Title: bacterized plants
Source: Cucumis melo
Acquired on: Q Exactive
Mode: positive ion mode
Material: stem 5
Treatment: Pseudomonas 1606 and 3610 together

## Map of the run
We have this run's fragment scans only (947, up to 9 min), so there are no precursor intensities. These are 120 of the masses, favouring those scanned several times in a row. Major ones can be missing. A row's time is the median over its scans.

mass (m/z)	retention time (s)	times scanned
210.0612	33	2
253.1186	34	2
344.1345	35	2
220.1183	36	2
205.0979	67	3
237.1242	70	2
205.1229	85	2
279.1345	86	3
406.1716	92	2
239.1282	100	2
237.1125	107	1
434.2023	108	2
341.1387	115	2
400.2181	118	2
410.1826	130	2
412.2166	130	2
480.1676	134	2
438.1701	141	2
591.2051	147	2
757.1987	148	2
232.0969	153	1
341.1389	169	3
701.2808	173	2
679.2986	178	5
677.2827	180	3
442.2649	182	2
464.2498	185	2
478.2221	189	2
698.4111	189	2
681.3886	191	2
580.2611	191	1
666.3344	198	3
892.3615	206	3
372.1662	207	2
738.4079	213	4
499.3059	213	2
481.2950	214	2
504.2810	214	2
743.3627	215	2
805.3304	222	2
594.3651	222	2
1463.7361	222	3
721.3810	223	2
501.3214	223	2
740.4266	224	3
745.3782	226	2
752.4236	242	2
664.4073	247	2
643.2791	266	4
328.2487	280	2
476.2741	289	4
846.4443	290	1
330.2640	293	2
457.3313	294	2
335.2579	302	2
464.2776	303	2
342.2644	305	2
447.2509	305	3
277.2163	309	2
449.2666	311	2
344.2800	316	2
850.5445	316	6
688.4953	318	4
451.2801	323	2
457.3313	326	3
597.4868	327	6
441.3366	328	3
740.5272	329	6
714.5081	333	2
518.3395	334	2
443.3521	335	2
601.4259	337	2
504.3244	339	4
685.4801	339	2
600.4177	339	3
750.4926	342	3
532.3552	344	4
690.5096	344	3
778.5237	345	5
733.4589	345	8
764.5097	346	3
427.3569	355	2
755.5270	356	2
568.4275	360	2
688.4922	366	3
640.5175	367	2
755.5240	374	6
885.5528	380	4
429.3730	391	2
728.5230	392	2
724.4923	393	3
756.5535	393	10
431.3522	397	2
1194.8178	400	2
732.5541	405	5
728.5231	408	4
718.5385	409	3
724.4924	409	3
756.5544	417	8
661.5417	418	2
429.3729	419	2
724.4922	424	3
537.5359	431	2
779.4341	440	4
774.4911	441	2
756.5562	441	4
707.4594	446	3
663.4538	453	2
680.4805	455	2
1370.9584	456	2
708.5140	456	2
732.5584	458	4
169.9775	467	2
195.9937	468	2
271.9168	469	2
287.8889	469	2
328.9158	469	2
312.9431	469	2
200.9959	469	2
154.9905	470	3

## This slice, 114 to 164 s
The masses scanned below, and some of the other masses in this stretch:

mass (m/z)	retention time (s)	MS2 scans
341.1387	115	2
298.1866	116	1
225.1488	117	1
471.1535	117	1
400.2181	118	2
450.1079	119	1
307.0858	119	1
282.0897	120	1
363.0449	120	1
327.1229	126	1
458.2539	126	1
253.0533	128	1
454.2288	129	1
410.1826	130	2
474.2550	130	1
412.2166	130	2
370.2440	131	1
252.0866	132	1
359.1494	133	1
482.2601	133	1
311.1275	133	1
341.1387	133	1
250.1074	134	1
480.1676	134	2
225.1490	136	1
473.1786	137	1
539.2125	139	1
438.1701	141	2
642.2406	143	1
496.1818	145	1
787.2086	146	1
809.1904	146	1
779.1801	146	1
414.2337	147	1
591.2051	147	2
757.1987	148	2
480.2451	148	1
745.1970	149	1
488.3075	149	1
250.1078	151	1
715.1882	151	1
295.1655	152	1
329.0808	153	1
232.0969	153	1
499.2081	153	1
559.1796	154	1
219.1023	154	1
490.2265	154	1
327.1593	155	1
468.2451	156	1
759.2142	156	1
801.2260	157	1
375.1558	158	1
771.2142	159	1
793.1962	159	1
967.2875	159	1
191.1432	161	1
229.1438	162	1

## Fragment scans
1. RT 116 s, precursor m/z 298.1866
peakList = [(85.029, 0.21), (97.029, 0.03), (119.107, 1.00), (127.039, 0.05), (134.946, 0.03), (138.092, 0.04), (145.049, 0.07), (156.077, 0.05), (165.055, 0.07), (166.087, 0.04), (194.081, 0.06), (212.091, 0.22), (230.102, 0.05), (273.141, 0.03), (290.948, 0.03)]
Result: Ion C12H28NO7+, likely [M+NH4]+ of C12H24O7; structure open. Confidence 0.97.
Fragment ions: 166.087 C9H12NO2+; 145.049 C6H9O4+; 127.039 C6H7O3+; 119.107 C6H15O2+; 85.029 C4H5O2+

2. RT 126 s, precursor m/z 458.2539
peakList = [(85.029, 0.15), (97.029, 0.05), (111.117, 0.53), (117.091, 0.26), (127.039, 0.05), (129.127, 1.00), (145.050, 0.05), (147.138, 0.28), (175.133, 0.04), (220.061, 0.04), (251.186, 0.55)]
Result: The ion is best explained as C26H36NO6+.
Fragment ions: 251.186 C12H27O5+; 175.133 C9H19O3+; 147.138 C8H19O2+; 145.050 C6H9O4+; 129.127 C8H17O+; 127.039 C6H7O3+; 117.091 C6H13O2+; 111.117 C8H15+; 97.029 C5H5O2+; 85.029 C4H5O2+

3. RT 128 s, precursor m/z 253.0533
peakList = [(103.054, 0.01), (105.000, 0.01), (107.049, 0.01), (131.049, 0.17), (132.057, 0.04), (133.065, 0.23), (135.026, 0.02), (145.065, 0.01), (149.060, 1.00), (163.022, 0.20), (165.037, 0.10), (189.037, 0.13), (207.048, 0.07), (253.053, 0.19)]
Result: Ion formula probably C12H13O4S+. Confidence 0.73.
Fragment ions: 253.053 C12H13O4S+ (precursor); 207.048 C11H11O2S+ (loss of CH2O2); 189.037 C11H9OS+ (loss of CH2O2 + H2O); 165.037 C9H9OS+ (loss of C3H4O3); 163.022 C9H7OS+ (loss of C3H6O3); 149.060 C9H9O2+; 133.065 C9H9O+; 131.049 C9H7O+

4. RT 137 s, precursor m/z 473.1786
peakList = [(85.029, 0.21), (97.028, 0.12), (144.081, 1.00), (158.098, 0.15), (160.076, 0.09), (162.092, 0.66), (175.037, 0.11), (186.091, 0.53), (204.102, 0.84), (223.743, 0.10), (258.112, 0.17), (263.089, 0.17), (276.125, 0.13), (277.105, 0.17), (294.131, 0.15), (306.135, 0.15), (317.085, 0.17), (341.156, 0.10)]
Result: By mass alone: 144.081 C10H10N+, 97.028 C5H5O2+, 85.029 C4H5O2+. Formula: undetermined. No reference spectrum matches.

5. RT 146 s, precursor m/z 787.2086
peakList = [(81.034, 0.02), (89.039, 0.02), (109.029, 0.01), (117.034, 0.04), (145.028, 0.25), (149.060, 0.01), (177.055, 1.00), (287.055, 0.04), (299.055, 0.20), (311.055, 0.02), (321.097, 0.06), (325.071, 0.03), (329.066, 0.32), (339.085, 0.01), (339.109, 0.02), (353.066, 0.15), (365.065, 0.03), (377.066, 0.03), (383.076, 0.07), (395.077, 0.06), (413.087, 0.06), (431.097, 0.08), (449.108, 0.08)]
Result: [M+H]+ of C37H38O19: COc1cc(C=CC(=O)OCC2OC(OC3C(c4c(O)cc5oc(-c6ccc(O)c(O)c6)cc(=O)c5c4O)OC(CO)C(O)C3O)C(O)C(O)C2O)ccc1O, or an isomer much like it. Confidence 0.99.
Fragment ions: 449.108 C21H21O11+; 431.097 C21H19O10+; 413.087 C21H17O9+; 395.077 C21H15O8+; 383.076 C20H15O8+; 353.066 C19H13O7+; 329.066 C17H13O7+; 321.097 C16H17O7+; 299.055 C16H11O6+; 177.055 C10H9O3+; 145.028 C9H5O2+
Possible structures for C37H38O19 [M+H]+ (probability): COc1cc(C=CC(=O)OCC2OC(OC3C(c4c(O)cc5oc(-c6ccc(O)c(O)c6)cc(=O)c5c4O)OC(CO)C(O)C3O)C(O)C(O)C2O)ccc1O 0.19; 7-O-(6-feruoylglucosyl)isoorientin, COc1cc(C=CC(=O)OCC2OC(Oc3cc4oc(-c5ccc(O)c(O)c5)cc(=O)c4c(O)c3C3OC(CO)C(O)C(O)C3O)C(O)C(O)C2O)ccc1O 0.08; something else 0.73

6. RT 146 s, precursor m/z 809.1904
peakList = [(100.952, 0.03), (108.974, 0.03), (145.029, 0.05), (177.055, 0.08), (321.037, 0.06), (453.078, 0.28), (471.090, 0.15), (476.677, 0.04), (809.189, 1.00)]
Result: Appears at about the same time as scan 5, and the two masses fit one molecule, C37H38O19, as [M+H]+ there and [M+Na]+ here. [M+Na]+ of C37H38O19: COc1cc(C=CC(=O)OCC2OC(OC3C(c4c(O)cc5oc(-c6ccc(O)c(O)c6)cc(=O)c5c4O)OC(CO)C(O)C3O)C(O)C(O)C2O)ccc1O, or an isomer much like it. Confidence 0.94. Class: Flavonoids.
Fragment ions: 809.189 C37H38NaO19+ (precursor); 471.090 C21H20NaO11+; 453.078 C21H18NaO10+; 321.037 C16H10NaO6+; 177.055 C10H9O3+; 145.029 C9H5O2+
Possible structures for C37H38O19 [M+Na]+ (probability): COc1cc(C=CC(=O)OCC2OC(OC3C(c4c(O)cc5oc(-c6ccc(O)c(O)c6)cc(=O)c5c4O)OC(CO)C(O)C3O)C(O)C(O)C2O)ccc1O 0.23; something else 0.77

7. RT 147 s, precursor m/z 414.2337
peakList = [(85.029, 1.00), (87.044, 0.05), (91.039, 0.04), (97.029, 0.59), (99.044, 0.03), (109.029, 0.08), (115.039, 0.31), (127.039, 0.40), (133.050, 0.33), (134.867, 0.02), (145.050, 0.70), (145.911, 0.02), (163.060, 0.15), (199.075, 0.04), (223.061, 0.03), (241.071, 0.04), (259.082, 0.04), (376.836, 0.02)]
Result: Ion C17H36NO10+, likely [M+NH4]+ of C17H32O10; structure open. Confidence 1.00.
Fragment ions: 199.075 C13H11O2+; 163.060 C6H11O5+; 145.050 C6H9O4+; 133.050 C5H9O4+; 127.039 C6H7O3+; 115.039 C5H7O3+; 109.029 C6H5O2+; 97.029 C5H5O2+; 87.044 C4H7O2+; 85.029 C4H5O2+
Possible structures for C17H32O10 [M+NH4]+ (probability): hexyl 6-O-pentopyranosylhexopyranoside, CCCCCCOC1OC(COC2OCC(O)C(O)C2O)C(O)C(O)C1O 0.42; 1-Hexanol arabinosylglucoside, CCCCCCOC1OC(COC2OC(CO)C(O)C2O)C(O)C(O)C1O 0.09; something else 0.49

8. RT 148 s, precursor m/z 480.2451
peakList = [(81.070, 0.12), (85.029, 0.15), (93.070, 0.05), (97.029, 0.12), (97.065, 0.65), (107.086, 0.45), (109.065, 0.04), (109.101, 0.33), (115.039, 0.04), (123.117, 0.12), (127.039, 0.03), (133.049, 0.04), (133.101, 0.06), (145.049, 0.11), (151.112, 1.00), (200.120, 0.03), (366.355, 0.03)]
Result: Ion C21H38NO11+, likely [M+NH4]+ of C21H34O11; structure open. Confidence 0.99.
Fragment ions: 151.112 C10H15O+; 145.049 C6H9O4+; 133.101 C10H13+; 123.117 C9H15+; 115.039 C5H7O3+; 109.101 C8H13+; 107.086 C8H11+; 97.065 C6H9O+; 97.029 C5H5O2+; 93.070 C7H9+; 85.029 C4H5O2+; 81.070 C6H9+

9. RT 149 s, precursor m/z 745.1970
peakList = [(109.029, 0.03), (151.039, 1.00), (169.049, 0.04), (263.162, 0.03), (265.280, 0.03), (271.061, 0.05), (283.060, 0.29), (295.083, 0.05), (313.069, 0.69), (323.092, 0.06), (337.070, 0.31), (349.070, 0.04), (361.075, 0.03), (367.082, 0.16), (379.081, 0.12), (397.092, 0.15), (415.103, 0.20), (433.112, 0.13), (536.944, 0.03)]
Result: Ion C35H37O18+, likely [M+H]+ of C35H36O18; structure open. Confidence 0.99.
Fragment ions: 433.112 C21H21O10+; 415.103 C21H19O9+; 397.092 C21H17O8+; 379.081 C21H15O7+; 367.082 C20H15O7+; 349.070 C20H13O6+; 337.070 C19H13O6+; 323.092 C19H15O5+; 283.060 C16H11O5+; 271.061 C15H11O5+; 169.049 C8H9O4+; 151.039 C8H7O3+
Possible structures for C35H36O18 [M+H]+ (probability): COc1cc(C(=O)OCC2OC(OC3C(c4c(O)cc5oc(-c6ccc(O)cc6)cc(=O)c5c4O)OC(CO)C(O)C3O)C(O)C(O)C2O)ccc1O (in silico) 0.10; something else 0.90

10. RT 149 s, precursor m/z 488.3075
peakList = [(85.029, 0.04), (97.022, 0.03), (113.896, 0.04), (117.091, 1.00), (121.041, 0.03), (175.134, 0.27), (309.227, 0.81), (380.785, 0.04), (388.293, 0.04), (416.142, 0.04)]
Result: Ion C21H46NO11+, likely [M+NH4]+ of C21H42O11; structure open. Confidence 0.98.
Fragment ions: 309.227 C15H33O6+; 175.134 C9H19O3+; 117.091 C6H13O2+; 85.029 C4H5O2+
Possible structures for C21H42O11 [M+NH4]+ (probability): CC(O)COC(C)COC(C)COC(C)COC(C)COC1OC(CO)C(O)C(O)C1O (in silico) 0.09; CC(CO)OCC(C)OCC(C)OCC(C)OCC(C)OC1OC(CO)C(O)C(O)C1O (in silico) 0.09; something else 0.82

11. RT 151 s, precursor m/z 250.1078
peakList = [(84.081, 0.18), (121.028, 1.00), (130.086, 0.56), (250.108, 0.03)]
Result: Ion C13H16NO4+, likely [M+H]+ of C13H15NO4; structure open. Confidence 0.98.
Fragment ions: 250.108 C13H16NO4+ (precursor); 130.086 C6H12NO2+; 121.028 C7H5O2+; 84.081 C5H10N+
Possible structures for C13H15NO4 [M+H]+ (probability): 1-(4-hydroxybenzoyl)piperidine-2-carboxylic acid, O=C(O)C1CCCCN1C(=O)c1ccc(O)cc1 0.12; 1-(4-hydroxybenzoyl)-2-methylpyrrolidine-2-carboxylic acid, CC1(C(=O)O)CCCN1C(=O)c1ccc(O)cc1 0.05; something else 0.83

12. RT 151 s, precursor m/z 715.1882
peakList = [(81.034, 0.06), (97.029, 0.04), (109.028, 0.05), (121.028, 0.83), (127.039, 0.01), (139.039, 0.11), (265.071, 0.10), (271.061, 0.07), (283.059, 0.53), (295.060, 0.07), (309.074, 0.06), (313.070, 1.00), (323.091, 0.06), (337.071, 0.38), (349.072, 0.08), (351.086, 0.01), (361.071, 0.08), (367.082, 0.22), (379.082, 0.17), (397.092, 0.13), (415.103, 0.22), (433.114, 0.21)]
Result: Ion C34H35O17+, likely [M+H]+ of C34H34O17; structure open. Confidence 0.99. Class: Flavonoids.
Fragment ions: 433.114 C21H21O10+; 415.103 C21H19O9+; 397.092 C21H17O8+; 379.082 C21H15O7+; 367.082 C20H15O7+; 361.071 C21H13O6+; 349.072 C20H13O6+; 337.071 C19H13O6+; 323.091 C19H15O5+; 313.070 C17H13O6+; 295.060 C17H11O5+; 283.059 C16H11O5+; 271.061 C15H11O5+; 265.071 C13H13O6+; 139.039 C7H7O3+; 121.028 C7H5O2+; 109.028 C6H5O2+; 97.029 C5H5O2+; 81.034 C5H5O+
Possible structures for C34H34O17 [M+H]+ (probability): O=C(OCC1OC(OC2C(c3c(O)cc4oc(-c5ccc(O)cc5)cc(=O)c4c3O)OC(CO)C(O)C2O)C(O)C(O)C1O)c1ccc(O)cc1 (in silico) 0.15; O=C(OCC1OC(Oc2cc3oc(-c4ccc(O)cc4)cc(=O)c3c(O)c2C2OC(CO)C(O)C(O)C2O)C(O)C(O)C1O)c1ccc(O)cc1 (in silico) 0.06; something else 0.79

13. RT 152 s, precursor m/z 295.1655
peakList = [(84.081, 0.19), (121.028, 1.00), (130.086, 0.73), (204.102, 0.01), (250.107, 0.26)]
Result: Ion C15H23N2O4+; neutral C15H22N2O4, RDBE 6; structure open.
Fragment ions: 250.107 C13H16NO4+ (loss of C2H7N); 130.086 C6H12NO2+; 121.028 C7H5O2+; 84.081 C5H10N+

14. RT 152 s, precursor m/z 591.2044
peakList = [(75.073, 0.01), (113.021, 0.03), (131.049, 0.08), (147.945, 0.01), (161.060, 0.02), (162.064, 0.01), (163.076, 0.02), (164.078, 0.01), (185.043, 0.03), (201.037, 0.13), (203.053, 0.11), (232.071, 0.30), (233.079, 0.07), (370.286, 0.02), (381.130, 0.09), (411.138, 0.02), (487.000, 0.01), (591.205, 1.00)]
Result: Ion C27H36NaO13+, likely [M+Na]+ of C27H36O13; structure open. Confidence 0.93.
Fragment ions: 591.205 C27H36NaO13+ (precursor); 381.130 C20H22NaO6+; 233.079 C11H14NaO4+; 232.071 C11H13NaO4+•; 203.053 C6H12NaO6+; 201.037 C6H10NaO6+; 185.043 C6H10NaO5+; 163.076 C10H11O2+; 161.060 C10H9O2+; 131.049 C9H7O+; 113.021 C3H6NaO3+
Possible structures for C27H36O13 [M+Na]+ (probability): Guaiacylglycerol beta-sinapyl ether 7-O-glucoside, COc1cc(C(OC2OC(CO)C(O)C(O)C2O)C(CO)Oc2c(OC)cc(C=CCO)cc2OC)ccc1O 0.46; COc1cc(C=CCO)ccc1OC(CO)C(OC1OC(CO)C(O)C(O)C1O)c1cc(OC)c(O)c(OC)c1 0.13; Citrusin B, COc1cc(C(O)C(CO)Oc2c(OC)cc(C=CCO)cc2OC)ccc1OC1OC(CO)C(O)C(O)C1O 0.06; something else 0.35

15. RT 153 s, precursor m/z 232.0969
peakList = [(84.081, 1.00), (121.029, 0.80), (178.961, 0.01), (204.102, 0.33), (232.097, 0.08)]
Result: Ion formula C13H14NO3+; adduct and structure open. Confidence 0.99.
Fragment ions: 232.097 C13H14NO3+ (precursor); 204.102 C12H14NO2+ (loss of CO); 121.029 C7H5O2+; 84.081 C5H10N+
Possible structures for C13H15NO4 [M+H-H2O]+ (probability): 1-[(2-hydroxybenzoyl)amino]cyclopentane-1-carboxylic acid, O=C(NC1(C(=O)O)CCCC1)c1ccccc1O 0.26; something else 0.74

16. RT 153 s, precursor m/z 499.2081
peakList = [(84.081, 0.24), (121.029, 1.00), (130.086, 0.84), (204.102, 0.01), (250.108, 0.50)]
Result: Comes out with scan 11, and together they fit one molecule, C13H15NO4, as [M+H]+ there and [2M+H]+ here. The ion is then C26H31N2O8+.
Fragment ions: 250.108 C13H16NO4+; 130.086 C6H12NO2+; 121.029 C7H5O2+; 84.081 C5H10N+

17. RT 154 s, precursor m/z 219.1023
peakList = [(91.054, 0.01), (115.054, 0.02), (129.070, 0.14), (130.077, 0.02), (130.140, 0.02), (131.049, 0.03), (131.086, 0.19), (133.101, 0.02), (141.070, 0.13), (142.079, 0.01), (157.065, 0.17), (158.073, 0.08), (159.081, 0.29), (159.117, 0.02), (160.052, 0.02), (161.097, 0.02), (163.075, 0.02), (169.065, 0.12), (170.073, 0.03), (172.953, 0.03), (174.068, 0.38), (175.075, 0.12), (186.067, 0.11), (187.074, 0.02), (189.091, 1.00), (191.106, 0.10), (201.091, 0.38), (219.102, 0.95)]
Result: Ion formula C13H15O3+; adduct and structure open. Confidence 1.00.
Fragment ions: 219.102 C13H15O3+ (precursor); 201.091 C13H13O2+ (loss of H2O); 191.106 C12H15O2+ (loss of CO); 189.091 C12H13O2+ (loss of CH2O); 186.067 C12H10O2+•; 175.075 C11H11O2+ (loss of C2H4O); 174.068 C11H10O2+•; 169.065 C12H9O+; 159.081 C11H11O+ (loss of C2H4O2); 157.065 C11H9O+ (loss of C2H6O2); 141.070 C11H9+ (loss of C2H6O3); 131.086 C10H11+ (loss of C3H4O3); 129.070 C10H9+ (loss of C3H6O3)

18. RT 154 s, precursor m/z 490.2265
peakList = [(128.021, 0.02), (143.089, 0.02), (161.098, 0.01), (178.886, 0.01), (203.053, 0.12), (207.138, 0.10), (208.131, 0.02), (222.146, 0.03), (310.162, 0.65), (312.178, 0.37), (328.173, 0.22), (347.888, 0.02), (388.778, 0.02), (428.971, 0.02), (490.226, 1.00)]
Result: Ion C20H37NNaO11+, likely [M+Na]+ of C20H37NO11; structure open. Confidence 0.94.
Fragment ions: 490.226 C20H37NNaO11+ (precursor); 328.173 C14H27NNaO6+; 312.178 C14H27NNaO5+; 310.162 C14H25NNaO5+; 222.146 C11H21NNaO2+; 207.138 C13H19O2+; 203.053 C6H12NaO6+

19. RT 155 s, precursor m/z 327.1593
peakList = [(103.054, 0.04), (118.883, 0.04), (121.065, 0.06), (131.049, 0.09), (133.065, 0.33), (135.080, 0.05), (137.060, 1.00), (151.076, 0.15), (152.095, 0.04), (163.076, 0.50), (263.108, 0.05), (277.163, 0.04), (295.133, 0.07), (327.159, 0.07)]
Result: Ion formula C20H23O4+; adduct and structure open. Confidence 1.00.
Fragment ions: 327.159 C20H23O4+ (precursor); 295.133 C19H19O3+ (loss of CH4O); 163.076 C10H11O2+; 151.076 C9H11O2+; 137.060 C8H9O2+; 135.080 C9H11O+; 133.065 C9H9O+; 131.049 C9H7O+; 121.065 C8H9O+; 103.054 C8H7+

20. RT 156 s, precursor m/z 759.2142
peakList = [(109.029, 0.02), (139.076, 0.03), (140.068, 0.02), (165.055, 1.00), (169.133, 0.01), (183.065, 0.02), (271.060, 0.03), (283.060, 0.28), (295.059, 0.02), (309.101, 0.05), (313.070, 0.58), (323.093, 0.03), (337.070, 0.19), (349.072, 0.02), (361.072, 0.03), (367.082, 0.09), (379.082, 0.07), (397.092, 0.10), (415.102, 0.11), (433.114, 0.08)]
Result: Ion C36H39O18+, likely [M+H]+ of C36H38O18; structure open. Confidence 1.00.
Fragment ions: 433.114 C21H21O10+; 415.102 C21H19O9+; 397.092 C21H17O8+; 379.082 C21H15O7+; 367.082 C20H15O7+; 337.070 C19H13O6+; 313.070 C17H13O6+; 283.060 C16H11O5+; 165.055 C9H9O3+

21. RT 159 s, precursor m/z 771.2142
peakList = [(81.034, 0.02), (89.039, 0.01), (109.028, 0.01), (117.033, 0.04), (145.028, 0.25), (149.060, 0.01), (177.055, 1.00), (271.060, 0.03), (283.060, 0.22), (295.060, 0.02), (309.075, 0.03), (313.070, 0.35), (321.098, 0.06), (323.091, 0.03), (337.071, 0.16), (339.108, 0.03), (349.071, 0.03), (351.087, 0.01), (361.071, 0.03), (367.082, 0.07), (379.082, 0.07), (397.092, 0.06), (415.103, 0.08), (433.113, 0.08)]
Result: Ion formula C37H39O18+; adduct and structure open. Confidence 1.00.
Fragment ions: 433.113 C21H21O10+; 415.103 C21H19O9+; 397.092 C21H17O8+; 379.082 C21H15O7+; 367.082 C20H15O7+; 337.071 C19H13O6+; 321.098 C16H17O7+; 313.070 C17H13O6+; 283.060 C16H11O5+; 177.055 C10H9O3+; 145.028 C9H5O2+

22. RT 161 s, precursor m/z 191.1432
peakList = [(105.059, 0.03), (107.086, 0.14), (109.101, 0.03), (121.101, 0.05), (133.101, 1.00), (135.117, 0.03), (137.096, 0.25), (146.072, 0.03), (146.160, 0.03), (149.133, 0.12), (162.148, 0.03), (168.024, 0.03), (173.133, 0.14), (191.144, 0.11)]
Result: Ion formula C13H19O+; adduct and structure open. Confidence 1.00.
Fragment ions: 191.144 C13H19O+ (precursor); 173.133 C13H17+ (loss of H2O); 149.133 C11H17+ (loss of C2H2O); 137.096 C9H13O+ (loss of C4H6); 133.101 C10H13+ (loss of C3H6O); 107.086 C8H11+ (loss of C5H8O)

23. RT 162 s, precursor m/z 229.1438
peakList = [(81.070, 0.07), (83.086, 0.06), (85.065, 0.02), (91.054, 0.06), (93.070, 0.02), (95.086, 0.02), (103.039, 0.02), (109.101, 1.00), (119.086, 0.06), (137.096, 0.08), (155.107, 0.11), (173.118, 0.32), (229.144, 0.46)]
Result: Ion C12H21O4+, likely [M+H]+ of C12H20O4; structure open. Confidence 0.92.
Fragment ions: 229.144 C12H21O4+ (precursor); 173.118 C9H17O3+ (loss of C3H4O); 155.107 C9H15O2+ (loss of C3H6O2); 137.096 C9H13O+ (loss of C3H8O3); 119.086 C9H11+; 109.101 C8H13+; 91.054 C7H7+; 83.086 C6H11+; 81.070 C6H9+

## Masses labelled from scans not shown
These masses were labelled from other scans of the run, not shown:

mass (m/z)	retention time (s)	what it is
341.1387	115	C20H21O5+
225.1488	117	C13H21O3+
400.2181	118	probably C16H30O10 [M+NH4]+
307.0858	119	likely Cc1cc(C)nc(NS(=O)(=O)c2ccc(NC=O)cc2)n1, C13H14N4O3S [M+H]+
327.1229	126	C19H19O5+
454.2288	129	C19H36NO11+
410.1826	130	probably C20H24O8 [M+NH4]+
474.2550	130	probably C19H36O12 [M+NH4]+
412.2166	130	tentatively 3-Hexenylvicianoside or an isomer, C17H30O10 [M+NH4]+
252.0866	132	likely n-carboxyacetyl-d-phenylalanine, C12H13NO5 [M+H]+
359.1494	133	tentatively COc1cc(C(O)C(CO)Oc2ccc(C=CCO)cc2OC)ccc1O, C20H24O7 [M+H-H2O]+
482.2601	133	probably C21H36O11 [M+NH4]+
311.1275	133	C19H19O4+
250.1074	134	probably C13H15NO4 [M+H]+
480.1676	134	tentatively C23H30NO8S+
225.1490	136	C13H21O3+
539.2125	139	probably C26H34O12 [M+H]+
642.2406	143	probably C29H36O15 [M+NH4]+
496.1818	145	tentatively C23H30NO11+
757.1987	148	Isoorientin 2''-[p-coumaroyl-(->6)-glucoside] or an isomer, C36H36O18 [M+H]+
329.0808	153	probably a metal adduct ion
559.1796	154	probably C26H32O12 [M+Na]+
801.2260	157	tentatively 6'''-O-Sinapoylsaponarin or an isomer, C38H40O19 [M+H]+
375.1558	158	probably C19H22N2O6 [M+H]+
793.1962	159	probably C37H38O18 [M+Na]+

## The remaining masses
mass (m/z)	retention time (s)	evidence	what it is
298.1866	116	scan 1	probably C12H24O7 [M+NH4]+
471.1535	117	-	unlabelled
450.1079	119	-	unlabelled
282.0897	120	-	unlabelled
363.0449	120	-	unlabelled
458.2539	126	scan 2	C26H36NO6+
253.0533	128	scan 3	tentatively C12H13O4S+
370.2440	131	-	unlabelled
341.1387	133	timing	probably [M+H-2H2O]+ of the molecule that gives 359.1494 (tentatively COc1cc(C(O)C(CO)Oc2ccc(C=CCO)cc2OC)ccc1O)
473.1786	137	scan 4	unlabelled
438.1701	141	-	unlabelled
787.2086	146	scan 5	COc1cc(C=CC(=O)OCC2OC(OC3C(c4c(O)cc5oc(-c6ccc(O)c(O)c6)cc(=O)c5c4O)OC(CO)C(O)C3O)C(O)C(O)C2O)ccc1O or an isomer, C37H38O19 [M+H]+
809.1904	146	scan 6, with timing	probably [M+Na]+ of the molecule that gives 787.2086 (C37H38O19)
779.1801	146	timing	probably [M+Na]+ of the molecule that gives 757.1987 (C36H36O18)
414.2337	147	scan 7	probably C17H32O10 [M+NH4]+
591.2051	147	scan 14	probably C27H36O13 [M+Na]+
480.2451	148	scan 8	probably C21H34O11 [M+NH4]+
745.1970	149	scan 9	probably C35H36O18 [M+H]+
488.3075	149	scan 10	probably C21H42O11 [M+NH4]+
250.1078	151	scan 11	probably C13H15NO4 [M+H]+
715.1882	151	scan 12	probably C34H34O17 [M+H]+
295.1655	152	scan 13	C15H23N2O4+
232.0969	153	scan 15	C13H14NO3+
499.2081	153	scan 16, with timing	probably [2M+H]+ of the molecule that gives 250.1078 (C13H15NO4)
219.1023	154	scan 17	C13H15O3+
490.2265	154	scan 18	probably C20H37NO11 [M+Na]+
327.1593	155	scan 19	C20H23O4+
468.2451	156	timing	probably [M+H]+ of the molecule that gives 490.2265 (C20H37NO11)
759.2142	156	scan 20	probably C36H38O18 [M+H]+
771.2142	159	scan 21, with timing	probably [M+H]+ of the molecule that gives 793.1962 (C37H38O18)
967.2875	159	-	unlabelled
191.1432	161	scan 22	C13H19O+
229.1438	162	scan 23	probably C12H20O4 [M+H]+

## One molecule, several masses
- At 133 s, 2 masses probably come from one molecule, tentatively COc1cc(C(O)C(CO)Oc2ccc(C=CCO)cc2OC)ccc1O (C20H24O7): 359.1494 [M+H-H2O]+ and 341.1387 [M+H-2H2O]+.
- At 146 s, 2 masses probably come from one molecule, COc1cc(C=CC(=O)OCC2OC(OC3C(c4c(O)cc5oc(-c6ccc(O)c(O)c6)cc(=O)c5c4O)OC(CO)C(O)C3O)C(O)C(O)C2O)ccc1O or an isomer (C37H38O19): 787.2086 [M+H]+ and 809.1904 [M+Na]+.
- At 148 s, 2 masses probably come from one molecule, Isoorientin 2''-[p-coumaroyl-(->6)-glucoside] or an isomer (C36H36O18): 757.1987 [M+H]+ and 779.1801 [M+Na]+.
- At 151 s, 2 masses probably come from one molecule, C13H15NO4: 250.1078 [M+H]+ and 499.2081 [2M+H]+.
- At 154 s, 2 masses probably come from one molecule, C20H37NO11: 490.2265 [M+Na]+ and 468.2451 [M+H]+.
- At 159 s, 2 masses probably come from one molecule, C37H38O18: 793.1962 [M+Na]+ and 771.2142 [M+H]+.